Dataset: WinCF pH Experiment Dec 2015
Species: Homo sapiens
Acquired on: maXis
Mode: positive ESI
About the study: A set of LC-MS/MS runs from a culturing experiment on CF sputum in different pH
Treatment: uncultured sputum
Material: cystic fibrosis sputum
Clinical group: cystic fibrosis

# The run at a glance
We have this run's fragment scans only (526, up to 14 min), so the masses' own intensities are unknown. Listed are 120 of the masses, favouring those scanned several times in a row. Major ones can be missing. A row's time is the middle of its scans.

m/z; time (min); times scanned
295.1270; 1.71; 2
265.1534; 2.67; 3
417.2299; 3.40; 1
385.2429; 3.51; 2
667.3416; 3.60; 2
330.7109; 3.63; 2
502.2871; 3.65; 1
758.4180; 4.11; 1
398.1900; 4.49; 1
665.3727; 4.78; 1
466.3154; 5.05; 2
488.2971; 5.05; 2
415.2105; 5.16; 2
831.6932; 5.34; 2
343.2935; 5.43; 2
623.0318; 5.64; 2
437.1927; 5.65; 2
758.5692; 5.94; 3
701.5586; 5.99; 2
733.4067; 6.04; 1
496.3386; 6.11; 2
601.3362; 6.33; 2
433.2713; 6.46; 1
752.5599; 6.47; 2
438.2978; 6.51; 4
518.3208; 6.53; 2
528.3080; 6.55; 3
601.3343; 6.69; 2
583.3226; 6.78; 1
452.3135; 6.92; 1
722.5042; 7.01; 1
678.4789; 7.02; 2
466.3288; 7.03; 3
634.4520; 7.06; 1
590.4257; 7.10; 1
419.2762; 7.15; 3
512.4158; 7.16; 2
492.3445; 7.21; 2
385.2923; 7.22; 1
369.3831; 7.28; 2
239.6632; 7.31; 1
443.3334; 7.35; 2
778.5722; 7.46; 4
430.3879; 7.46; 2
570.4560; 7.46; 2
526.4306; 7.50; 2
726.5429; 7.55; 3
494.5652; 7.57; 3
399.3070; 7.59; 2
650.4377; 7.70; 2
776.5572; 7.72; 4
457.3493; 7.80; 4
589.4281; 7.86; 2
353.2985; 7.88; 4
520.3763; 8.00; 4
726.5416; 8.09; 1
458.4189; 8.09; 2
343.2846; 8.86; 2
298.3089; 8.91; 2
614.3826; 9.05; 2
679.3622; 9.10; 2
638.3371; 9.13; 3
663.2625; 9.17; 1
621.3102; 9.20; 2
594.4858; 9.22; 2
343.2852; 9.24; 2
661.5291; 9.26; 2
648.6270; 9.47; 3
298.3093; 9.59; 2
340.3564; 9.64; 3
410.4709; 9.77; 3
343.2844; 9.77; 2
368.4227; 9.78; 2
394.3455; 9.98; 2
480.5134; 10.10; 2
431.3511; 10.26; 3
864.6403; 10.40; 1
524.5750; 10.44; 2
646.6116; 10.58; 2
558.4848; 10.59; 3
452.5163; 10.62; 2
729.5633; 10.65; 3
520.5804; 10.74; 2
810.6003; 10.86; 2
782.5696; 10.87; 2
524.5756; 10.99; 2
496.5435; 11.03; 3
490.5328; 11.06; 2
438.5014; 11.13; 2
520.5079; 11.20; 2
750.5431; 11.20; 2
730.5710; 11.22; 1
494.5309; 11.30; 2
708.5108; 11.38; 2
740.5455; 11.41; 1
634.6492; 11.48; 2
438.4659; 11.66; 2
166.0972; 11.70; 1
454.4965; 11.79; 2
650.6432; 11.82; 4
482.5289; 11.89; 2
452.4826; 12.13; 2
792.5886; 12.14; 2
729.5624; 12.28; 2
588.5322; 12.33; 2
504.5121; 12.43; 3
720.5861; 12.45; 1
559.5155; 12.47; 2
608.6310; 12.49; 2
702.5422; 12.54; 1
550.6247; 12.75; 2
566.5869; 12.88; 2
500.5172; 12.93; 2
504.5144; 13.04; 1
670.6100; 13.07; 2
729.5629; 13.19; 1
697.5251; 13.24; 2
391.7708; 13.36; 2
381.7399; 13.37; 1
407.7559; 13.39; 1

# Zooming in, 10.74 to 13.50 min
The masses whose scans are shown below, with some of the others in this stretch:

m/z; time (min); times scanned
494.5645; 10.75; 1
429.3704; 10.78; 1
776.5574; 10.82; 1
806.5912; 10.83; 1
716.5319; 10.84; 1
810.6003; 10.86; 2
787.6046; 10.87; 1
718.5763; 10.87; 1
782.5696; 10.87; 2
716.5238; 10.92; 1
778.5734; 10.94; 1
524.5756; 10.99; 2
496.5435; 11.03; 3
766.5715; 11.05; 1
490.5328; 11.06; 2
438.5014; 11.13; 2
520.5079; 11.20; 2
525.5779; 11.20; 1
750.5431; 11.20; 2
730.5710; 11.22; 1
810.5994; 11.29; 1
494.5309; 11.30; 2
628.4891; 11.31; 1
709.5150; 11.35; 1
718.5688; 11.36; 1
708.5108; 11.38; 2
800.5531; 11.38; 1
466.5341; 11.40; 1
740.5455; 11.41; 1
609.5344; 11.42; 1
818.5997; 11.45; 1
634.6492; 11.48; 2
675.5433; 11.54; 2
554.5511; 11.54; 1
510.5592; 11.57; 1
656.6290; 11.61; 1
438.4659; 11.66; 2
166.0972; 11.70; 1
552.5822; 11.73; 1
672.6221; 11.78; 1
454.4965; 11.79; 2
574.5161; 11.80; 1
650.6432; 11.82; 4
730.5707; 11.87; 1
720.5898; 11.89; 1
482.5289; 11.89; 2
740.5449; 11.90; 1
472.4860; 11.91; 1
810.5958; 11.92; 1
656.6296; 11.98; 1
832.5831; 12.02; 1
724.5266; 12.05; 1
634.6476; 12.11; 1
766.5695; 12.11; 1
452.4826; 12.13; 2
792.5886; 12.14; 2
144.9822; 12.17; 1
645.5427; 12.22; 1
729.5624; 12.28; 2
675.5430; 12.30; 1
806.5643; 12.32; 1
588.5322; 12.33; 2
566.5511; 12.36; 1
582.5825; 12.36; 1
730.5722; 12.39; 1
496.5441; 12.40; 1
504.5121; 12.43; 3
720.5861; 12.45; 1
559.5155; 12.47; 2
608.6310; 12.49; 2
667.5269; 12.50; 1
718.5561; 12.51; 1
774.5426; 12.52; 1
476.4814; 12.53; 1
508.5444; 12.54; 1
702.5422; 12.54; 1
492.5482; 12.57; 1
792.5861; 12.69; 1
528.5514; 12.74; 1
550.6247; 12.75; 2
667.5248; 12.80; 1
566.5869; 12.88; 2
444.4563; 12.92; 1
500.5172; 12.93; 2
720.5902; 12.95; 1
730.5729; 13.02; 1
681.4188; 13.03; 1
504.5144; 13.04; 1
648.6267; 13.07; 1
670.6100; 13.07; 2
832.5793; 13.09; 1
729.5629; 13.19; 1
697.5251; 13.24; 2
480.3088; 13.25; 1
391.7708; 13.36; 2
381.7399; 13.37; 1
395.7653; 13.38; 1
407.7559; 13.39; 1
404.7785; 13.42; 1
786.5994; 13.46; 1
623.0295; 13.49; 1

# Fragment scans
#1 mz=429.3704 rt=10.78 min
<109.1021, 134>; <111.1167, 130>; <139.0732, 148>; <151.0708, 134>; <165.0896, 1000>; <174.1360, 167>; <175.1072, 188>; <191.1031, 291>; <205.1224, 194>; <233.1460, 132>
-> Composition C29H49O2+; not identified further.

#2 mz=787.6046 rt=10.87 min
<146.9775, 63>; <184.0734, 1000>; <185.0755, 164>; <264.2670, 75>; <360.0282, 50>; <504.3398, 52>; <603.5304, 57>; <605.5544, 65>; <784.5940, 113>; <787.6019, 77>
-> Best ion formula, uncertain: C44H85NO8P+. The selected precursor is its M+1 isotope peak.

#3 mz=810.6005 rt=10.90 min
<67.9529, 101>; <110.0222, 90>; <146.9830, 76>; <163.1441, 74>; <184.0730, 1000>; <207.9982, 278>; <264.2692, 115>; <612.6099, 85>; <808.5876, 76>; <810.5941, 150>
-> Tentatively the lipid PC 38:4 (C46H84NO8P, [M+H]+). A better scan would help confirm this.
Peaks:
  810.5941: precursor
  612.6099: C42H78NO+ (loss of C4H7O7P)
  264.2692: C18H34N+
  146.9830: C4H4O4P+
  110.0222: C5H4NO2+

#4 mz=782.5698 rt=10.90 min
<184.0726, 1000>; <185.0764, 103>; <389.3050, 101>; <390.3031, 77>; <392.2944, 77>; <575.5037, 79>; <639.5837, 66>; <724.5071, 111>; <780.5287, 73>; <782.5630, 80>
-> Best ion formula, uncertain: C44H81NO8P+. Likely class: Glycerophospholipids.
Peaks:
  782.5630: precursor
  575.5037: C37H67O4+
  392.2944: C27H38NO+
  389.3050: C25H41O3+

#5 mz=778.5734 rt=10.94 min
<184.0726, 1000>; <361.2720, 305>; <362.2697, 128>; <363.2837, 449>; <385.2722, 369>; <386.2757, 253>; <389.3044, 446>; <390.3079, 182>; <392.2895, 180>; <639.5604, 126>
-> Composition C45H81NO7P+; not identified further. Likely class: Glycerophospholipids. A better scan would help confirm this.
Peaks:
  392.2895: C20H43NO4P+
  389.3044: C25H41O3+
  362.2697: C22H36NO3+
  361.2720: C23H37O3+

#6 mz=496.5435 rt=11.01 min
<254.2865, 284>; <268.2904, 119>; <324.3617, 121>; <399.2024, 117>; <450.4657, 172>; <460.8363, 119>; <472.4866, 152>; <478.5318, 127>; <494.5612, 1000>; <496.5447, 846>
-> Precursor loses H2O to 478.5318. No formula scored well. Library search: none.

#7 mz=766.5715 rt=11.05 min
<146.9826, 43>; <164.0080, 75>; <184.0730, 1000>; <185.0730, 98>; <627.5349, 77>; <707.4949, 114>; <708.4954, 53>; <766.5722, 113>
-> Best ion formula, uncertain: C44H81NO7P+. Likely class: Glycerophospholipids.
Peaks:
  766.5722: precursor
  707.4949: C41H72O7P+ (loss of C3H9N)
  627.5349: C41H71O4+ (loss of C3H10NO3P)
  146.9826: C4H4O4P+

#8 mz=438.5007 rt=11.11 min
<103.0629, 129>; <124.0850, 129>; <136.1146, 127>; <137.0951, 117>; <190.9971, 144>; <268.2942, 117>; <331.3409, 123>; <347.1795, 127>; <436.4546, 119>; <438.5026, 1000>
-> Best ion formula, uncertain: C30H64N+. Some main peaks are unassigned, so the spectrum may be mixed.

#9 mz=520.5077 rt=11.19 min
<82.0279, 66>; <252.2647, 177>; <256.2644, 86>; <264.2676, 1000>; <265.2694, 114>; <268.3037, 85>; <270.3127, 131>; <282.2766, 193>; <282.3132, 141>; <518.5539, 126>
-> Fragments are those of a ceramide. Mass fits Cer 18:1;O2/16:0, C34H67NO3, as [M+H-H2O]+.
Peaks:
  282.3132: C19H40N+
  282.2766: C18H36NO+
  270.3127: C18H40N+
  264.2676: C18H34N+
  82.0279: C4H4NO+

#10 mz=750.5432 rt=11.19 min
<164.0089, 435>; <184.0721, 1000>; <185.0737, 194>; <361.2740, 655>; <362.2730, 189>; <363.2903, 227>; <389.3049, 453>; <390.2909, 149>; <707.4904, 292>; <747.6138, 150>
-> The ion is best explained as C43H77NO7P+.
Peaks:
  707.4904: C40H70NO7P+•
  389.3049: C25H41O3+
  361.2740: C23H37O3+
  164.0089: C4H7NO4P+

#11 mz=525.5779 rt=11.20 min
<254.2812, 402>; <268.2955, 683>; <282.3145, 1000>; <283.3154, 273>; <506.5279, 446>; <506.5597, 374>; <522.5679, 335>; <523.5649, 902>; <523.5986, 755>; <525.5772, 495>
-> No formula scored well. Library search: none.

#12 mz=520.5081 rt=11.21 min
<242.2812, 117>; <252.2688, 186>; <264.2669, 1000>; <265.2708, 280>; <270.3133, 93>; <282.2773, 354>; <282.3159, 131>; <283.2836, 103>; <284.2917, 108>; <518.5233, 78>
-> Cer 18:1;O2/16:0, C34H67NO3, [M+H-H2O]+; ceramide by its class-specific fragments.
Peaks:
  284.2917: C18H38NO+
  282.3159: C19H40N+
  282.2773: C18H36NO+
  270.3133: C18H40N+
  264.2669: C18H34N+
  252.2688: C17H34N+

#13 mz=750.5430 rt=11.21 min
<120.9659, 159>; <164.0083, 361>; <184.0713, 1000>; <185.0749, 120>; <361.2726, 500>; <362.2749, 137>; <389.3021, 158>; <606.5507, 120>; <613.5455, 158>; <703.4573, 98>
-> The ion is best explained as C43H77NO7P+.
Peaks:
  389.3021: C25H41O3+
  361.2726: C23H37O3+

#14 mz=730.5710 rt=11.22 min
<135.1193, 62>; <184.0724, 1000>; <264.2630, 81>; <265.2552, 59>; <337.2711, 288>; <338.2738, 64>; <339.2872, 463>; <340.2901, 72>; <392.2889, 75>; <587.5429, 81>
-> Composition C41H81NO7P+; not identified further. Likely class: Glycerophospholipids.
Peaks:
  392.2889: C20H43NO4P+
  339.2872: C21H39O3+
  337.2711: C21H37O3+

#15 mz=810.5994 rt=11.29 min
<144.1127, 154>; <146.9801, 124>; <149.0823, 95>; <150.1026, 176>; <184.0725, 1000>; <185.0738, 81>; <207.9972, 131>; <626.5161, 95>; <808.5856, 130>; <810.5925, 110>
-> Likely the lipid PC 38:4 (C46H84NO8P, [M+H]+).

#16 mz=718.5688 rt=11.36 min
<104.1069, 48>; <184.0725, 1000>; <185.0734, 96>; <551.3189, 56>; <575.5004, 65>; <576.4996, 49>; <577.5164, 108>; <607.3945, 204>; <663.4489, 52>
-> [M+H]+ of PC O-32:1, C40H80NO7P (rule-based lipid annotation).
Peaks:
  577.5164: C37H69O4+
  575.5004: C37H67O4+
  104.1069: C5H14NO+

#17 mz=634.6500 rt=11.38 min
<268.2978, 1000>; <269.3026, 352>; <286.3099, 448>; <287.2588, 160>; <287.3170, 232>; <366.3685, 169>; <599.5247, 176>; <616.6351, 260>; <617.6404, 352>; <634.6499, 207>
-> Best ion formula, uncertain: C42H84NO2+. A better scan would help confirm this. Some main peaks are unassigned, so the spectrum may be mixed.

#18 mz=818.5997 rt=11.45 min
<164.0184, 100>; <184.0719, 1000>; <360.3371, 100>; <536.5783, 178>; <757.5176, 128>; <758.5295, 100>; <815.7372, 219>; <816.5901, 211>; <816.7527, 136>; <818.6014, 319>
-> Tentatively the lipid PC O-40:7 (C48H84NO7P, [M+H]+).
Peaks:
  818.6014: precursor
  536.5783: C36H74NO+

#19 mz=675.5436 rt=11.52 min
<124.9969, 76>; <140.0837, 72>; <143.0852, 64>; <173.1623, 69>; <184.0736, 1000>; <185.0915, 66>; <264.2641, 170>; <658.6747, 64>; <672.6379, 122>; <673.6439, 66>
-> Lipid: SM 32:1;O2 (C37H75N2O6P, [M+H]+).
Peaks:
  185.0915: C8H13N2O3+
  143.0852: C11H11+
  124.9969: C4HN2O3+

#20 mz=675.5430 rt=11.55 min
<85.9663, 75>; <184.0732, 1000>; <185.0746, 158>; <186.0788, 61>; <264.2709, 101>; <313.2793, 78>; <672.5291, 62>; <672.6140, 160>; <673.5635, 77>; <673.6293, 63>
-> Level 3: SM 32:1;O2 | C37H75N2O6P | [M+H]+. Only the total of carbons and double bonds is known.

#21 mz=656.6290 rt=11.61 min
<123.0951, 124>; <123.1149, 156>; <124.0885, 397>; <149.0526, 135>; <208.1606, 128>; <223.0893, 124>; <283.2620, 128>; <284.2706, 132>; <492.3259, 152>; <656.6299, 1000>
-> Best ion formula, uncertain: C42H83NNaO2+. This ion alone may not settle the call.

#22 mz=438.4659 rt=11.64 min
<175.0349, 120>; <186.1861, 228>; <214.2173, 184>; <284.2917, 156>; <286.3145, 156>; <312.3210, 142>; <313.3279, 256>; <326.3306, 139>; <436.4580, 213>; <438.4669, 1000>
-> Best ion formula, uncertain: C29H60NO+. A better scan would help confirm this.

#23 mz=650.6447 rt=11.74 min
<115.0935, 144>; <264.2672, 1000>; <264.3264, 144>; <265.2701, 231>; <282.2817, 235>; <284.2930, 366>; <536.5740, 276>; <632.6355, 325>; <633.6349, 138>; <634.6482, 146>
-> Tentatively the lipid Cer 42:1;O2 (C42H83NO3, [M+H]+).

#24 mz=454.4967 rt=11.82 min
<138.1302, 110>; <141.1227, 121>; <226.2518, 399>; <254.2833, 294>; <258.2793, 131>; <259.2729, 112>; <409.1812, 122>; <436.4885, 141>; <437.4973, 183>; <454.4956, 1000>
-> Best ion formula, uncertain: C30H64NO+.

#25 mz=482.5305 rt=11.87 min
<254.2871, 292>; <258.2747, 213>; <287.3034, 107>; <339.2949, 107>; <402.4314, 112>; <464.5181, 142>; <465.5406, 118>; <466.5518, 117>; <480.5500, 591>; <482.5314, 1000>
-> No formula scored well. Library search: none.

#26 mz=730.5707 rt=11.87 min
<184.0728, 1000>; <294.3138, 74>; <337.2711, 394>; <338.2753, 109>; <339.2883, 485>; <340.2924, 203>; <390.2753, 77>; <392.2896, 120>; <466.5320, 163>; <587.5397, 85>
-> Composition C41H81NO7P+; not identified further. Likely class: Glycerophospholipids.
Peaks:
  587.5397: C39H71O3+
  466.5320: C32H68N+
  392.2896: C20H43NO4P+
  339.2883: C21H39O3+
  337.2711: C21H37O3+
  294.3138: C20H40N+

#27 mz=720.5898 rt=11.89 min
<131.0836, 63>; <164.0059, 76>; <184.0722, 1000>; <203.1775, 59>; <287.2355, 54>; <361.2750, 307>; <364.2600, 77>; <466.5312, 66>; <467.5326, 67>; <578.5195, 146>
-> [M+H]+ of PC O-32:0, C40H82NO7P (rule-based lipid annotation).
Peaks:
  466.5312: C32H68N+
  287.2355: C20H31O+
  203.1775: C15H23+

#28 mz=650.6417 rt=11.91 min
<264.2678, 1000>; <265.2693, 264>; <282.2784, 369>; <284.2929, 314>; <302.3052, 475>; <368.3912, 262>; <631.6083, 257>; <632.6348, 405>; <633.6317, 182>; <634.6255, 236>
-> Fragments are those of a ceramide. Mass fits Cer 18:1;O2/24:0, C42H83NO3, as [M+H]+.
Peaks:
  632.6348: C42H82NO2+ (loss of H2O)
  302.3052: C18H40NO2+
  284.2929: C18H38NO+
  282.2784: C18H36NO+
  264.2678: C18H34N+

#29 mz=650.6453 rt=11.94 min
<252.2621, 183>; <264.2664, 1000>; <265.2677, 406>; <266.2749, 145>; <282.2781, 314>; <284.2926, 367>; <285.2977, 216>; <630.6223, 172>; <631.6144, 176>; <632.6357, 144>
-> Tentatively the lipid Cer 42:1;O2 (C42H83NO3, [M+H]+). A better scan would help confirm this.
Peaks:
  632.6357: C42H82NO2+ (loss of H2O)
  284.2926: C18H38NO+
  282.2781: C18H36NO+
  264.2664: C18H34N+

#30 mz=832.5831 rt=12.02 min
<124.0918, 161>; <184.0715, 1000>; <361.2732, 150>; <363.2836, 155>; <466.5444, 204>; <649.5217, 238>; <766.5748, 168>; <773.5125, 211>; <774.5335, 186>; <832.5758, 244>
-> Tentatively the lipid PC 40:7 (C48H82NO8P, [M+H]+).
Peaks:
  832.5758: precursor
  773.5125: C45H74O8P+ (loss of C3H9N)
  766.5748: C44H81NO7P+ (loss of C4H2O)
  361.2732: C23H37O3+

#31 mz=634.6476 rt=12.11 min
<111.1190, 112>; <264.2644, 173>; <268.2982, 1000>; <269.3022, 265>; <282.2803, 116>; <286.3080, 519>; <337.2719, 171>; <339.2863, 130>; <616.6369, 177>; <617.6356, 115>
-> Composition C42H84NO2+; not identified further.
Peaks:
  616.6369: C42H82NO+ (loss of H2O)
  286.3080: C18H40NO+
  268.2982: C18H38N+
Ranked candidates for C42H83NO2 [M+H]+:
  N-[(2S,3R)-3-hydroxyoctadecan-2-yl]tetracos-15-enamide, CCCCCCCCC=CCCCCCCCCCCCCCC(=O)NC(C)C(O)CCCCCCCCCCCCCCC (0.06)
  N-[(E,2S,3R)-3-hydroxyoctadec-4-en-2-yl]tetracosanamide, CCCCCCCCCCCCCC=CC(O)C(C)NC(=O)CCCCCCCCCCCCCCCCCCCCCCC (0.04)
  none of these (0.90)

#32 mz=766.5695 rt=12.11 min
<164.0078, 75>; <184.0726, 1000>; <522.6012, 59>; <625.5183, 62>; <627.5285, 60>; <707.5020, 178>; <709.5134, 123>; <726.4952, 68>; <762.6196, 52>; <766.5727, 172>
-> Composition C44H81NO7P+; not identified further. Likely class: Glycerophospholipids.
Peaks:
  766.5727: precursor
  709.5134: C41H74O7P+ (loss of C3H7N)
  707.5020: C41H72O7P+ (loss of C3H9N)

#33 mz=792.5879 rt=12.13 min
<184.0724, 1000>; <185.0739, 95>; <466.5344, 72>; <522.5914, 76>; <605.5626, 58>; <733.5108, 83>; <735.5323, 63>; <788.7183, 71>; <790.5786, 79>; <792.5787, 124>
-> Tentatively the lipid PC O-38:6 (C46H82NO7P, [M+H]+).
Peaks:
  792.5787: precursor
  735.5323: C43H76O7P+ (loss of C3H7N)
  733.5108: C43H74O7P+ (loss of C3H9N)
  522.5914: C36H76N+
  466.5344: C32H68N+

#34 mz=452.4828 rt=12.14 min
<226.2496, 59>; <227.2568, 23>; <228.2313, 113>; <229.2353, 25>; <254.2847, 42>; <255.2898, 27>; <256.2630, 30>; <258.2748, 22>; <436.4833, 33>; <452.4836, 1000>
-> Best ion formula, uncertain: C30H62NO+. A better scan would help confirm this.

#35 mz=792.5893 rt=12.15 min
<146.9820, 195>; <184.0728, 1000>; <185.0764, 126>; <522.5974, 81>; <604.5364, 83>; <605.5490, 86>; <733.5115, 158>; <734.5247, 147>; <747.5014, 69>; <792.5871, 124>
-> Likely the lipid PC O-38:6 (C46H82NO7P, [M+H]+).
Peaks:
  792.5871: precursor
  734.5247: C43H75O7P+•
  733.5115: C43H74O7P+ (loss of C3H9N)
  605.5490: C39H73O4+ (loss of C7H10NO3P)
  604.5364: C35H75NO4P+ (loss of C11H8O3)
  522.5974: C36H76N+

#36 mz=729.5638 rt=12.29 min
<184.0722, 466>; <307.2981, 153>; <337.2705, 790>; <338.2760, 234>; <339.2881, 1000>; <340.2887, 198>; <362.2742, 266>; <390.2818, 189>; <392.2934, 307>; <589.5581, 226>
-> No formula scored well. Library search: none.

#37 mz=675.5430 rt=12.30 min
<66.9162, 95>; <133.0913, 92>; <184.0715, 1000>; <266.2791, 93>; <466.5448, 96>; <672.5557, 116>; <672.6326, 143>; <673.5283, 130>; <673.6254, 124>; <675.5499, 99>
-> SM 32:1;O2, C37H75N2O6P, [M+H]+; sphingomyelin by its class-specific fragments.

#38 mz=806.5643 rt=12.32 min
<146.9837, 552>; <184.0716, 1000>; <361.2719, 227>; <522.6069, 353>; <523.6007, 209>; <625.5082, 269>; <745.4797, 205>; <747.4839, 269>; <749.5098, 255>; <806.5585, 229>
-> Likely the lipid PC 38:6 (C46H80NO8P, [M+H]+).
Peaks:
  806.5585: precursor
  749.5098: C43H74O8P+ (loss of C3H7N)
  361.2719: C23H37O3+
  146.9837: C4H4O4P+

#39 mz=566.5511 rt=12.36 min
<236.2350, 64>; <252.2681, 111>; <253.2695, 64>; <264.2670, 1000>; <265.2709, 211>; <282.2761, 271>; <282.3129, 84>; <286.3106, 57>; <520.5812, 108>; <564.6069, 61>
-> Tentatively the lipid Cer 36:1;O2 (C36H71NO3, [M+H]+).
Peaks:
  286.3106: C18H40NO+
  282.3129: C19H40N+
  282.2761: C18H36NO+
  264.2670: C18H34N+
  252.2681: C17H34N+
  236.2350: C16H30N+

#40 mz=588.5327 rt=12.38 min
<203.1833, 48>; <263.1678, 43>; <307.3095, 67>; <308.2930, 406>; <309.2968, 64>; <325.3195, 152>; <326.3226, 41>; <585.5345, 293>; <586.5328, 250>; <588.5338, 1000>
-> Appears at about the same time as scan 39, and the two masses fit one molecule, C36H71NO3, as [M+H]+ there and [M+Na]+ here. That would make the ion C36H71NNaO3+.

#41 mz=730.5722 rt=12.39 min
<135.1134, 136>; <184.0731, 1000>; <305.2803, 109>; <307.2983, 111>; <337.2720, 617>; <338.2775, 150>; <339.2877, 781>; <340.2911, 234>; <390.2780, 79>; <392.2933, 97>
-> Composition C41H81NO7P+; not identified further. Likely class: Glycerophospholipids.
Peaks:
  339.2877: C21H39O3+
  337.2720: C21H37O3+
  307.2983: C21H39O+

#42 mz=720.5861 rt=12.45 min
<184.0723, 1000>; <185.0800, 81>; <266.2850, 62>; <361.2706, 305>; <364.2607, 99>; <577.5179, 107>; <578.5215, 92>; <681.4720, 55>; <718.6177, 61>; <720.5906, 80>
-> ether phosphatidylcholine; PC O-32:0; C40H82NO7P; [M+H]+. Sum composition; the individual chains are not resolved.
Peaks:
  720.5906: precursor
  578.5215: C33H73NO4P+ (loss of C7H10O3)
  577.5179: C37H69O4+
  361.2706: C23H37O3+
  266.2850: C18H36N+
  185.0800: C9H13O4+

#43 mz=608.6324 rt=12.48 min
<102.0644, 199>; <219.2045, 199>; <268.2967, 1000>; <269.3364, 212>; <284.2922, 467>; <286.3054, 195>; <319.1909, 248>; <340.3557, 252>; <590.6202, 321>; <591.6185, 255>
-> Best ion formula, uncertain: C40H82NO2+. Some main peaks are unassigned, so the spectrum may be mixed.

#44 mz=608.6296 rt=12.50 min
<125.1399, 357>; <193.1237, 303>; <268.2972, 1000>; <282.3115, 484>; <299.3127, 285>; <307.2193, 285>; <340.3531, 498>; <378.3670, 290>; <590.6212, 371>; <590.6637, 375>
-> Best ion formula, uncertain: C40H82NO2+. Some main peaks are unassigned, so the spectrum may be mixed.

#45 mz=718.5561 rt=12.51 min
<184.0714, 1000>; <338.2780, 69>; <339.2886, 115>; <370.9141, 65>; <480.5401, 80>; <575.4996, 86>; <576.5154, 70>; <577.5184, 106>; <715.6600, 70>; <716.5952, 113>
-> No formula scored well. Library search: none.

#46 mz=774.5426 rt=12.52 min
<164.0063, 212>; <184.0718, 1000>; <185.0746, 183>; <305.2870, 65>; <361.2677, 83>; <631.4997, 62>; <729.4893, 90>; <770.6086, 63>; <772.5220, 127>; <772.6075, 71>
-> The ion is best explained as C45H77NO7P+.

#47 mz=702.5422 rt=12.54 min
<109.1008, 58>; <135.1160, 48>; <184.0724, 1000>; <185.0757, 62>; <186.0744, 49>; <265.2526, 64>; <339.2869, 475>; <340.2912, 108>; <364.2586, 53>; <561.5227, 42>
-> Composition C39H77NO7P+; not identified further. Likely class: Glycerophospholipids.
Peaks:
  561.5227: C37H69O3+ (loss of C2H8NO4P)
  364.2586: C18H39NO4P+
  339.2869: C21H39O3+
  265.2526: C18H33O+
  135.1160: C10H15+
  109.1008: C8H13+

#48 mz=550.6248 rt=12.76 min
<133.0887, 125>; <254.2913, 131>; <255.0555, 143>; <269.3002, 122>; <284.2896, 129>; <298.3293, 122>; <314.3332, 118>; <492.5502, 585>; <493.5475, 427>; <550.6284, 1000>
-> Best ion formula, uncertain: C38H80N+. Some main peaks are unassigned, so the spectrum may be mixed.

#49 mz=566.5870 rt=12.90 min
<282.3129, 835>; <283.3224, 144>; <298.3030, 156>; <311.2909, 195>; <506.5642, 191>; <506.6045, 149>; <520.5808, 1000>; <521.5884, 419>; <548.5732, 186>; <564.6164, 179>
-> Best ion formula, uncertain: C37H76NO2+. A better scan would help confirm this.
Peaks:
  548.5732: C37H74NO+ (loss of H2O)
  520.5808: C36H74N+ (loss of CH2O2)
  506.5642: C35H72N+ (loss of C2H4O2)
  282.3129: C19H40N+

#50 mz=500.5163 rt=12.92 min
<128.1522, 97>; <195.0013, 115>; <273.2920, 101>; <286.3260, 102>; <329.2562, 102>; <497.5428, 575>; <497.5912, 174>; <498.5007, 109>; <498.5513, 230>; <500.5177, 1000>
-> No formula scored well. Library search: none.

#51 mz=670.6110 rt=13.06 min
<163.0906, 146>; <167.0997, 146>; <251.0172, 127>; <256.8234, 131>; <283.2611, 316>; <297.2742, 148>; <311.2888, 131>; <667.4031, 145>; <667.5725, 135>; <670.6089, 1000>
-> Composition C42H81NNaO3+; not identified further. This ion alone may not settle the call.

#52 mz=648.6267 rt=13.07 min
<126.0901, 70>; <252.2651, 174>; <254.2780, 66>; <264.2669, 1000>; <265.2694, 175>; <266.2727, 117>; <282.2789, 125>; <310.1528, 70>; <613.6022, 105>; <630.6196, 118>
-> ceramide; Cer 18:1;O2/24:1; C42H81NO3; [M+H]+.
Peaks:
  630.6196: C42H80NO2+ (loss of H2O)
  282.2789: C18H36NO+
  264.2669: C18H34N+
  126.0901: C7H12NO+

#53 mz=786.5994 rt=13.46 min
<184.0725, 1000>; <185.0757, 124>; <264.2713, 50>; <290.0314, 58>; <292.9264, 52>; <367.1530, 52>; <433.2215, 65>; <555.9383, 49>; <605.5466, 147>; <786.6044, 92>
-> [M+H]+ of PC 36:2, C44H84NO8P (rule-based lipid annotation).
Peaks:
  786.6044: precursor
  605.5466: C39H73O4+ (loss of C5H12NO4P)

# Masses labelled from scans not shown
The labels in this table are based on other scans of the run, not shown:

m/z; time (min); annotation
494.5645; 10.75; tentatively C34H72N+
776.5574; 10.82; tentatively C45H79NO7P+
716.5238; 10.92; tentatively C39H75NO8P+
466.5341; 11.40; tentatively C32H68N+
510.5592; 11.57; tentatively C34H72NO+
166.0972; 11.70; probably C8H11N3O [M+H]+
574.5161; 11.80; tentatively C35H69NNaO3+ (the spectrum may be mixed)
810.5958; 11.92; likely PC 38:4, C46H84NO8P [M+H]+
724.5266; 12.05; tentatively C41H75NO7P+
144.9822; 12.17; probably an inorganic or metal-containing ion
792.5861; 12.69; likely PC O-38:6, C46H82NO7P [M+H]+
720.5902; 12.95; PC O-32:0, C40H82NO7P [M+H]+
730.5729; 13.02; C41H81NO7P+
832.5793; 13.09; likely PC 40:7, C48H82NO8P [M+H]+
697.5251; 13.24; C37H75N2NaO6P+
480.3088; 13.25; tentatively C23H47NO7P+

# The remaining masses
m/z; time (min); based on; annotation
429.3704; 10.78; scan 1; probably C29H49O2+
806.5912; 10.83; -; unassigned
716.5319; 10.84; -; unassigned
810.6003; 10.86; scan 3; tentatively PC 38:4, C46H84NO8P [M+H]+
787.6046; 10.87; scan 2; perhaps an isotope peak of C44H85NO8P+
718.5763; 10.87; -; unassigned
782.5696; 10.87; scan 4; tentatively C44H81NO8P+
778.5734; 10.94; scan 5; probably C45H81NO7P+
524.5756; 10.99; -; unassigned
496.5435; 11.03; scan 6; unassigned
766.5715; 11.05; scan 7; tentatively C44H81NO7P+
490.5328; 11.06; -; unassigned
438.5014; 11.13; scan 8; tentatively C30H64N+ (the spectrum may be mixed)
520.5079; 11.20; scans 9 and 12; Cer 18:1;O2/16:0, C34H67NO3 [M+H-H2O]+
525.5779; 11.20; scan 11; unassigned
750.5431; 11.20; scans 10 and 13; C43H77NO7P+
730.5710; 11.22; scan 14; C41H81NO7P+
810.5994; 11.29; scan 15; likely PC 38:4, C46H84NO8P [M+H]+
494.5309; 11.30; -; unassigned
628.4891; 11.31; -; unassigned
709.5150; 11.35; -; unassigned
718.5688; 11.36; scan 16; PC O-32:1, C40H80NO7P [M+H]+
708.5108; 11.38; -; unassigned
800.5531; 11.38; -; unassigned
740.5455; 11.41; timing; probably [M+Na]+ of the molecule that gives 718.5688 (PC O-32:1)
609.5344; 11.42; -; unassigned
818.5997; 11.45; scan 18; tentatively PC O-40:7, C48H84NO7P [M+H]+
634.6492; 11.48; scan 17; tentatively C42H84NO2+ (the spectrum may be mixed)
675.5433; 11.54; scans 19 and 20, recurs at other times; SM 32:1;O2, C37H75N2O6P [M+H]+ (perhaps background, or a peak's tail)
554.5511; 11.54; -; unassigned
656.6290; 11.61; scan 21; tentatively C42H83NNaO2+
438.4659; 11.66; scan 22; tentatively C29H60NO+
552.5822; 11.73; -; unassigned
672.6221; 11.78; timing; probably [M+Na]+ of the molecule that gives 650.6432 (Cer 18:1;O2/24:0)
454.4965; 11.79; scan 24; tentatively C30H64NO+
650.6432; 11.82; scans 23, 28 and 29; Cer 18:1;O2/24:0, C42H83NO3 [M+H]+
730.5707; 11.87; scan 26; C41H81NO7P+
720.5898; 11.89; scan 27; PC O-32:0, C40H82NO7P [M+H]+
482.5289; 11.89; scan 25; unassigned
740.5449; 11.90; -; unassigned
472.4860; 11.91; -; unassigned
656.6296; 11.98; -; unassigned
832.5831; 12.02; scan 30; tentatively PC 40:7, C48H82NO8P [M+H]+
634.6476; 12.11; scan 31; C42H84NO2+
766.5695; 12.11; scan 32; C44H81NO7P+
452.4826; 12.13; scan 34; tentatively C30H62NO+
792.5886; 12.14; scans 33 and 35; likely PC O-38:6, C46H82NO7P [M+H]+
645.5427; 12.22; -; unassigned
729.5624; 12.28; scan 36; unassigned
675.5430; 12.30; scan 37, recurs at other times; SM 32:1;O2, C37H75N2O6P [M+H]+ (perhaps background, or a peak's tail)
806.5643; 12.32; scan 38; likely PC 38:6, C46H80NO8P [M+H]+
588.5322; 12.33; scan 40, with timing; probably [M+Na]+ of the molecule that gives 566.5511 (tentatively Cer 36:1;O2)
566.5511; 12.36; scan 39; tentatively Cer 36:1;O2, C36H71NO3 [M+H]+
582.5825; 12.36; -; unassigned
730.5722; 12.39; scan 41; C41H81NO7P+
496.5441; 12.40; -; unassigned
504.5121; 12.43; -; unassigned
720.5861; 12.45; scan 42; PC O-32:0, C40H82NO7P [M+H]+
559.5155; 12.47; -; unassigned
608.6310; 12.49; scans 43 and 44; tentatively C40H82NO2+ (the spectrum may be mixed)
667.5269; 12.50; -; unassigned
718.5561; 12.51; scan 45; unassigned
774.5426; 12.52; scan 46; C45H77NO7P+
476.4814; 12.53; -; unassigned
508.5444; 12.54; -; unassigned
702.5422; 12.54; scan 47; C39H77NO7P+
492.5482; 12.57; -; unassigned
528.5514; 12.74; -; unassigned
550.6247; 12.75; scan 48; tentatively C38H80N+ (the spectrum may be mixed)
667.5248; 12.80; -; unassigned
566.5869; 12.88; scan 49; tentatively C37H76NO2+
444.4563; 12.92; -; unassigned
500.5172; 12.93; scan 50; unassigned
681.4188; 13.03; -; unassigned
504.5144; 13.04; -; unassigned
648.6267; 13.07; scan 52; Cer 18:1;O2/24:1, C42H81NO3 [M+H]+
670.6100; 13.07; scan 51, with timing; probably [M+Na]+ of the molecule that gives 648.6267 (Cer 18:1;O2/24:1)
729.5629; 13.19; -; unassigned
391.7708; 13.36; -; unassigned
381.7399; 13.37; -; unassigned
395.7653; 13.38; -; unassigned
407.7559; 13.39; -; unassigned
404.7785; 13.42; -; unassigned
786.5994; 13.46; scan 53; PC 36:2, C44H84NO8P [M+H]+
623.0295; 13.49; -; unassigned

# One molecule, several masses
- At 11.36 min, 2 masses probably come from one molecule, PC O-32:1 (C40H80NO7P): 718.5688 [M+H]+ and 740.5455 [M+Na]+.
- At 11.82 min, 2 masses probably come from one molecule, Cer 18:1;O2/24:0 (C42H83NO3): 650.6432 [M+H]+ and 672.6221 [M+Na]+.
- At 12.36 min, 2 masses probably come from one molecule, tentatively Cer 36:1;O2 (C36H71NO3): 566.5511 [M+H]+ and 588.5322 [M+Na]+.
- At 13.07 min, 2 masses probably come from one molecule, Cer 18:1;O2/24:1 (C42H81NO3): 648.6267 [M+H]+ and 670.6100 [M+Na]+.